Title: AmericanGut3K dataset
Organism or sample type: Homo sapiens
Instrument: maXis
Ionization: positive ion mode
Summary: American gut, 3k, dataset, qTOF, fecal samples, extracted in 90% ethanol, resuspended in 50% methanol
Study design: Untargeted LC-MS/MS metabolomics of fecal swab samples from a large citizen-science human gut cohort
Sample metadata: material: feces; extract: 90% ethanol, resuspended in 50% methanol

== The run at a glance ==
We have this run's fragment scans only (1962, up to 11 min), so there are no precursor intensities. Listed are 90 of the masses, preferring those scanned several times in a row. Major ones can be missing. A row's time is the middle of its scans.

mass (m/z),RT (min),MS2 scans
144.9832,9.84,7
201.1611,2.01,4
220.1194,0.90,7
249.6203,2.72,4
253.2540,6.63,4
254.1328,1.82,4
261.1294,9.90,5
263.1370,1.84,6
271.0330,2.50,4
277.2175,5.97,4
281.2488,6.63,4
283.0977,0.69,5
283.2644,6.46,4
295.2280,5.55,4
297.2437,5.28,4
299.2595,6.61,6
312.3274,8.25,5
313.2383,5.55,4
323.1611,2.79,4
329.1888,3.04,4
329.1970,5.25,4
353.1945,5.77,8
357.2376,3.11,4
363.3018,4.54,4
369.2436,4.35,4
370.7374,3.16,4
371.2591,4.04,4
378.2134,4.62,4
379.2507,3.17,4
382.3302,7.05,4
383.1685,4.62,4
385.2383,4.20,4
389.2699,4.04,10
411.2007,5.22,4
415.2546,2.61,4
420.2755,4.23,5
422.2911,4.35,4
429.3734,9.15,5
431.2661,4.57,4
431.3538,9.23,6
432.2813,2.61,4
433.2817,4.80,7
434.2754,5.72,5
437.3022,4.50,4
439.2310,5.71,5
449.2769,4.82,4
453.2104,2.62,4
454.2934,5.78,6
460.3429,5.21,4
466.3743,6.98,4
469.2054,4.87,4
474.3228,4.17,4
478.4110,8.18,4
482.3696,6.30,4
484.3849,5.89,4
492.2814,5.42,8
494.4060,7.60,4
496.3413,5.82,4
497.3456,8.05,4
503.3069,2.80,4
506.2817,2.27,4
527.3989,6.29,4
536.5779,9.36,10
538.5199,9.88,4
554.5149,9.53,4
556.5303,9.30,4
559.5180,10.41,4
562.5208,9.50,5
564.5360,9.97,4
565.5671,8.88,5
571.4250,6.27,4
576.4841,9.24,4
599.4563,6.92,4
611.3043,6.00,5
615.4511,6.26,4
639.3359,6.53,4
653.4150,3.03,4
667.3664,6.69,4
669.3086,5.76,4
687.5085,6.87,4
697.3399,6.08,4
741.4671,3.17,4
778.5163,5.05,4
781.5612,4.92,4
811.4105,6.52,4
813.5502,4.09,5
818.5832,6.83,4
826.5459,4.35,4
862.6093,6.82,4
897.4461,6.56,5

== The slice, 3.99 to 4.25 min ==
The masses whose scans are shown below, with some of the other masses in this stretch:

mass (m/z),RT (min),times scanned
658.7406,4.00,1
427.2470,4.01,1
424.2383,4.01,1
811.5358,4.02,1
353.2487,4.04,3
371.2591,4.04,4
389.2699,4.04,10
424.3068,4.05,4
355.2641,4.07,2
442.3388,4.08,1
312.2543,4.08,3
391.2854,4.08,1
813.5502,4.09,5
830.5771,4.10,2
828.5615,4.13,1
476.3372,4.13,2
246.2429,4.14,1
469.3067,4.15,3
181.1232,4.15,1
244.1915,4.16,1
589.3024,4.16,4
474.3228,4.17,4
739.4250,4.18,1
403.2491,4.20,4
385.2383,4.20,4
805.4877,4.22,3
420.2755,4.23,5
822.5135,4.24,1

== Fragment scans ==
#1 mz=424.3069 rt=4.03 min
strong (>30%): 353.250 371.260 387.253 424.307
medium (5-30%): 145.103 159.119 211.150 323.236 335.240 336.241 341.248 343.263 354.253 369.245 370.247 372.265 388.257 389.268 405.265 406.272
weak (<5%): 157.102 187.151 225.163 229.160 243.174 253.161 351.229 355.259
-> Composition C24H42NO5+; not identified further. Likely class: Steroids and steroid derivatives.
Fragment ions: 424.307 C24H42NO5+ (precursor) | 389.268 C24H37O4+ (H2O + NH3 lost) | 371.260 C24H35O3+ (2 H2O + NH3 lost) | 353.250 C24H33O2+ | 343.263 C23H35O2+ | 341.248 C23H33O2+ | 335.240 C24H31O+ | 323.236 C23H31O+ | 229.160 C16H21O+ | 211.150 C16H19+ | 187.151 C14H19+ | 159.119 C12H15+ | 157.102 C12H13+ | 145.103 C11H13+
Structure candidates for C24H38O5 [M+NH4]+, most likely first: 3-alpha-7-beta-12-keto, CC(CCC(=O)O)C1CCC2C3C(O)CC4CC(O)CCC4(C)C3CC(=O)C12C (0.13) | 3beta,7alpha,12alpha-Trihydroxychol-5-en-24-oic Acid, CC(CCC(=O)O)C1CCC2C3C(O)C=C4CC(O)CCC4(C)C3CC(O)C12C (0.09) | 7-Ketodeoxycholic acid, CC(CCC(=O)O)C1CCC2C3C(=O)CC4CC(O)CCC4(C)C3CC(O)C12C (0.08) | 3-Dehydrocholic acid, CC(CCC(=O)O)C1CCC2C3C(O)CC4CC(=O)CCC4(C)C3CC(O)C12C (0.05) | none of these (0.65)

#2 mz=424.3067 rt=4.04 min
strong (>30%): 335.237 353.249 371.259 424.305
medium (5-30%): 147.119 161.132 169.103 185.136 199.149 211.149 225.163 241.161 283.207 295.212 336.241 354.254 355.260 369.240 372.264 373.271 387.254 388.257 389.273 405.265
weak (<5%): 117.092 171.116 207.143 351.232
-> C24H42NO5+; most likely C24H38O5 as [M+NH4]+. No structure assigned. This scan alone may not settle the call.
Fragment ions: 424.305 C24H42NO5+ (precursor) | 389.273 C24H37O4+ (H2O + NH3 lost) | 371.259 C24H35O3+ (2 H2O + NH3 lost) | 353.249 C24H33O2+ | 335.237 C24H31O+ | 225.163 C17H21+ | 211.149 C16H19+ | 199.149 C15H19+ | 169.103 C13H13+ | 161.132 C12H17+ | 147.119 C11H15+ | 117.092 C6H13O2+
Structure candidates for C24H38O5 [M+NH4]+, most likely first: 3-alpha-7-beta-12-keto, CC(CCC(=O)O)C1CCC2C3C(O)CC4CC(O)CCC4(C)C3CC(=O)C12C (0.23) | 7-Ketodeoxycholic acid, CC(CCC(=O)O)C1CCC2C3C(=O)CC4CC(O)CCC4(C)C3CC(O)C12C (0.19) | 3beta,7alpha,12alpha-Trihydroxychol-5-en-24-oic Acid, CC(CCC(=O)O)C1CCC2C3C(O)C=C4CC(O)CCC4(C)C3CC(O)C12C (0.05) | 3-Dehydrocholic acid, CC(CCC(=O)O)C1CCC2C3C(O)CC4CC(=O)CCC4(C)C3CC(O)C12C (0.05) | none of these (0.48)

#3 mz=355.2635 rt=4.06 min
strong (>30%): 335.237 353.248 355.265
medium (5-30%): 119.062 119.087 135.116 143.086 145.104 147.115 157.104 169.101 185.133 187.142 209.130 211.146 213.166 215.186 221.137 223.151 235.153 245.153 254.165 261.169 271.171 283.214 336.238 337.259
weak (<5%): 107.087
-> Best ion formula, uncertain: C24H35O2+.

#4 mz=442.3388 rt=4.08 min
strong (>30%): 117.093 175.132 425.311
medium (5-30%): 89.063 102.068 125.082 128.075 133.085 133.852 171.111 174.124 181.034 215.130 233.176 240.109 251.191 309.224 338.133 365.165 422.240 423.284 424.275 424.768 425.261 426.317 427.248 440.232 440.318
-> [M+NH4]+ of C21H44O8; best candidate, uncertain: PPG (7), CC(O)COC(C)COC(C)COC(C)COC(C)COC(C)COC(C)CO. This scan alone may not settle the call.
Fragment ions: 425.311 C21H45O8+ (NH3 lost) | 240.109 C8H18NO7+ | 233.176 C12H25O4+ | 215.130 C11H19O4+ | 181.034 C5H9O7+ | 117.093 C6H13O2+
Structure candidates for C21H44O8 [M+NH4]+, most likely first: PPG (7), CC(O)COC(C)COC(C)COC(C)COC(C)COC(C)COC(C)CO (0.55) | CC(O)COCC(C)OCC(C)OCC(C)OCC(C)OCC(C)OCC(C)O (0.03) | none of these (0.42)

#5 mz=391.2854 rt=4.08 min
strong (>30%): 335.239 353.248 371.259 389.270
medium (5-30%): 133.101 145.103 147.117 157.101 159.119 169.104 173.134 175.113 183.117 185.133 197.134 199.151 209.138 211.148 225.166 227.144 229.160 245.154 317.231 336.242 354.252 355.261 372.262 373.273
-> Composition C24H39O4+; not identified further.

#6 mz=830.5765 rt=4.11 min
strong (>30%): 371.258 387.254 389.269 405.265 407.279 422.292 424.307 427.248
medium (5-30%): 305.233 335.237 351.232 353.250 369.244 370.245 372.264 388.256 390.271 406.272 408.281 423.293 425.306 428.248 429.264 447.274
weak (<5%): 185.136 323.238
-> Appears at about the same time as scan 2, and the two masses fit one molecule, C24H38O5, as [M+NH4]+ there and [2M+NH4]+ here. So this ion is probably C48H80NO10+.
Fragment ions: 425.306 C28H41O3+ | 422.292 C24H40NO5+ | 405.265 C24H37O5+ | 389.269 C24H37O4+ | 387.254 C24H35O4+ | 371.258 C24H35O3+ | 369.244 C24H33O3+ | 353.250 C24H33O2+ | 351.232 C24H31O2+ | 335.237 C24H31O+ | 323.238 C23H31O+ | 305.233 C16H33O5+

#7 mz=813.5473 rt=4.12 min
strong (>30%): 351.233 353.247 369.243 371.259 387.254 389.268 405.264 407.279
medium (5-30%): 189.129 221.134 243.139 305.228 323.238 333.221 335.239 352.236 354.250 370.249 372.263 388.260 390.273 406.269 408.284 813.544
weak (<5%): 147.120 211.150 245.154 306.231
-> Elutes with scan 2, and the two masses fit one molecule, C24H38O5, as [M+NH4]+ there and [2M+H]+ here. That would make the ion C48H77O10+.
Fragment ions: 389.268 C24H37O4+ | 387.254 C24H35O4+ | 371.259 C24H35O3+ | 369.243 C24H33O3+ | 353.247 C24H33O2+ | 351.233 C24H31O2+ | 335.239 C24H31O+ | 333.221 C24H29O+ | 323.238 C23H31O+ | 305.228 C23H29+ | 245.154 C16H21O2+ | 243.139 C16H19O2+ | 221.134 C17H17+ | 211.150 C16H19+ | 189.129 C13H17O+

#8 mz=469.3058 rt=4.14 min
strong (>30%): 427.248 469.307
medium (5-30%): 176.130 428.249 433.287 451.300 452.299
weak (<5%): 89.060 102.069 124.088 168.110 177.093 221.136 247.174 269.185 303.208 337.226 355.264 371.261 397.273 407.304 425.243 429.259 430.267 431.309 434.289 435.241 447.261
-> Best ion formula, uncertain: C22H45O10+. This scan alone may not settle the call.

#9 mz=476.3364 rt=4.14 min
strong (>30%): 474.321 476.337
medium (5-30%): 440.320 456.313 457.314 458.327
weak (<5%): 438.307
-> Best ion formula, uncertain: C28H46NO5+. Another ion of the same compound would help confirm this.

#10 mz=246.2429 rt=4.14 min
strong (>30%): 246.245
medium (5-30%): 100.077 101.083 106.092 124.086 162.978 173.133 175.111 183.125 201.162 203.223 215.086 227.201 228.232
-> Best ion formula, uncertain: C14H32NO2+. This scan alone may not settle the call.

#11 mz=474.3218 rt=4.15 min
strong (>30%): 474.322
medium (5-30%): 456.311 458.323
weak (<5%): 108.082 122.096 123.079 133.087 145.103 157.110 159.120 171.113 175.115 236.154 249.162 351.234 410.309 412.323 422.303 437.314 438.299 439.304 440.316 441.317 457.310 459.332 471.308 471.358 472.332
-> Best ion formula, uncertain: C28H44NO5+.
Fragment ions: 474.322 C28H44NO5+ (precursor) | 456.311 C28H42NO4+ (H2O lost) | 438.299 C28H40NO3+ (2 H2O lost) | 412.323 C27H42NO2+ (CH2O3 lost) | 410.309 C27H40NO2+ (CH2O2 + H2O lost) | 145.103 C11H13+ | 122.096 C8H12N+ | 108.082 C7H10N+

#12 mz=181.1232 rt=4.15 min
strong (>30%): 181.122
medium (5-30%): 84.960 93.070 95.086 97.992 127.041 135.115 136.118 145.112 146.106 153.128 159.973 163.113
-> C11H17O2+; most likely C11H16O2 as [M+H]+. No structure assigned.

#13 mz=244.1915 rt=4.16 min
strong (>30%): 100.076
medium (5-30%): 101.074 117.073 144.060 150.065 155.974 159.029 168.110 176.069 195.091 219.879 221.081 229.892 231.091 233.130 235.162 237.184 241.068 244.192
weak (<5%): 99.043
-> Best ion formula, uncertain: C13H26NO3+.
Fragment ions: 244.192 C13H26NO3+ (precursor) | 100.076 C5H10NO+ (C8H16O2 lost) | 99.043 C5H7O2+ (C8H19NO lost)

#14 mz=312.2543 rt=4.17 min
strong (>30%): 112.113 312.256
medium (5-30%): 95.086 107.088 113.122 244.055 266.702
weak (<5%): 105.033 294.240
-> C18H34NO3+; most likely C18H33NO3 as [M+H]+. No structure assigned.
Fragment ions: 312.256 C18H34NO3+ (precursor) | 112.113 C7H14N+ | 107.088 C8H11+ | 105.033 C7H5O+ | 95.086 C7H11+

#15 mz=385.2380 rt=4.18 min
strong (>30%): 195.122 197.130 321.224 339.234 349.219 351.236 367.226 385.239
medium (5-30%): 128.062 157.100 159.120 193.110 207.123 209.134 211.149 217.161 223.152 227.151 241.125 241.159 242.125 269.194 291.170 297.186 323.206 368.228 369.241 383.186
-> Composition C24H33O4+; not identified further.
Fragment ions: 385.239 C24H33O4+ (precursor) | 367.226 C24H31O3+ (H2O lost) | 349.219 C24H29O2+ (2 H2O lost) | 339.234 C23H31O2+ (CH2O2 lost) | 323.206 C22H27O2+ (C2H6O2 lost) | 321.224 C23H29O+ (CH2O2 + H2O lost) | 297.186 C20H25O2+ (C4H8O2 lost) | 269.194 C19H25O+ (C5H8O3 lost) | 241.159 C17H21O+ (C7H12O3 lost) | 241.125 C16H17O2+ (C8H16O2 lost) | 217.161 C15H21O+ (C9H12O3 lost) | 211.149 C16H19+ (C8H14O4 lost) | 209.134 C16H17+ (C8H16O4 lost)

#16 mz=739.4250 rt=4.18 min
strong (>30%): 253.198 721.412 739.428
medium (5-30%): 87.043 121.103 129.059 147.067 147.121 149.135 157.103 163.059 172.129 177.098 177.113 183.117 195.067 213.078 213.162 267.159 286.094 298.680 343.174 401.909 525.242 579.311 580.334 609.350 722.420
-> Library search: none. Formula candidates: C34H63N2O15+ 0.12. Low-mass fragments fit 157.103 C12H13+, 149.135 C11H17+, 121.103 C9H13+, 87.043 C4H7O2+.

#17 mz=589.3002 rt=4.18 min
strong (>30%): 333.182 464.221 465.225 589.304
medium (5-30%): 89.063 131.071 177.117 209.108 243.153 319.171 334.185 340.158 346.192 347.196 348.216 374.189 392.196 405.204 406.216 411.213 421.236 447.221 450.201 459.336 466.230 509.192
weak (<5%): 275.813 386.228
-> Best ion formula, uncertain: C33H41N4O6+. Likely class: Tetrapyrroles and derivatives.
Fragment ions: 589.304 C33H41N4O6+ (precursor) | 465.225 C30H29N2O3+ | 447.221 C28H31O5+ (C5H10N4O lost) | 421.236 C22H33N2O6+ (C11H8N2 lost) | 405.204 C21H29N2O6+ (C12H12N2 lost) | 374.189 C23H24N3O2+ | 346.192 C22H24N3O+ | 340.158 C20H22NO4+ | 319.171 C22H23O2+ | 209.108 C14H13N2+ | 131.071 C6H11O3+
Structure candidates for C33H40N4O6 [M+H]+, most likely first: CC=C1C(=CC2=NC(=Cc3[nH]c(CC4NC(=O)C(CC)=C4C)c(C)c3CCC(=O)O)C(CCC(=O)O)=C2C)NC(=O)C1C (in silico) (0.10) | none of these (0.90)

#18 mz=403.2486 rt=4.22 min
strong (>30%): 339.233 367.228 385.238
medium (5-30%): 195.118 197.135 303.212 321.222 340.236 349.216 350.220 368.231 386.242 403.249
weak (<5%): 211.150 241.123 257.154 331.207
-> [M+H]+ of Dehydrocholic acid (C24H34O5); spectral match. CC(CCC(=O)O)C1CCC2C3C(=O)CC4CC(=O)CCC4(C)C3CC(=O)C12C.
Fragment ions: 403.249 C24H35O5+ (precursor) | 385.238 C24H33O4+ (H2O lost) | 367.228 C24H31O3+ (2 H2O lost) | 349.216 C24H29O2+ (3 H2O lost) | 339.233 C23H31O2+ (CH2O2 + H2O lost) | 331.207 C24H27O+ | 321.222 C23H29O+ | 303.212 C23H27+ | 257.154 C17H21O2+ (C7H14O3 lost) | 241.123 C16H17O2+ (C8H18O3 lost) | 211.150 C16H19+ (C8H16O5 lost) | 197.135 C15H17+ | 195.118 C15H15+

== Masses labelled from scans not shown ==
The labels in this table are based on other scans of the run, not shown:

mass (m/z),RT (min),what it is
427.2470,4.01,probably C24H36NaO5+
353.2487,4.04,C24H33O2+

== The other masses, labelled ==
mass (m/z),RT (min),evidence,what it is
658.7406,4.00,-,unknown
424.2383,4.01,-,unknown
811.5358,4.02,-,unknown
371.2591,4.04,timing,probably [M+H-2H2O]+ of the molecule that gives 424.3068 (C24H38O5)
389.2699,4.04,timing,probably [M+H-H2O]+ of the molecule that gives 424.3068 (C24H38O5)
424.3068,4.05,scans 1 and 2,probably C24H38O5 [M+NH4]+
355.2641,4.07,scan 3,tentatively C24H35O2+
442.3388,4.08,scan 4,"tentatively PPG (7), C21H44O8 [M+NH4]+, usually a lab contaminant"
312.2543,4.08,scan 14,probably C18H33NO3 [M+H]+
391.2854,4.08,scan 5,probably C24H39O4+
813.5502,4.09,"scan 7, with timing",probably [2M+H]+ of the molecule that gives 424.3068 (C24H38O5)
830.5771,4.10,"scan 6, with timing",probably [2M+NH4]+ of the molecule that gives 424.3068 (C24H38O5)
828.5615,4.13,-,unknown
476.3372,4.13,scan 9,tentatively C28H46NO5+
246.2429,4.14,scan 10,tentatively C14H32NO2+
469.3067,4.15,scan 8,tentatively C22H45O10+
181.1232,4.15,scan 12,probably C11H16O2 [M+H]+
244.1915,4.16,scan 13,tentatively C13H26NO3+
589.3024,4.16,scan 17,tentatively C33H41N4O6+
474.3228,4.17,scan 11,tentatively C28H44NO5+
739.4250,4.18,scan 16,unknown
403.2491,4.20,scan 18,"putatively Dehydrocholic acid, C24H34O5 [M+H]+"
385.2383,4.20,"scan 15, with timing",probably [M+H-H2O]+ of the molecule that gives 403.2491 (putatively Dehydrocholic acid)
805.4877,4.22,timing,probably [2M+H]+ of the molecule that gives 403.2491 (putatively Dehydrocholic acid)
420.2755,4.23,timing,probably [M+NH4]+ of the molecule that gives 403.2491 (putatively Dehydrocholic acid)
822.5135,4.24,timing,probably [2M+NH4]+ of the molecule that gives 403.2491 (putatively Dehydrocholic acid)

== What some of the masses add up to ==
- At 4.05 min, 5 masses probably come from one molecule, C24H38O5: 424.3068 [M+NH4]+, 389.2699 [M+H-H2O]+, 371.2591 [M+H-2H2O]+, 813.5502 [2M+H]+ and 830.5771 [2M+NH4]+.
- At 4.20 min, 5 masses probably come from one molecule, putatively Dehydrocholic acid (C24H34O5): 403.2491 [M+H]+, 420.2755 [M+NH4]+, 385.2383 [M+H-H2O]+, 805.4877 [2M+H]+ and 822.5135 [2M+NH4]+.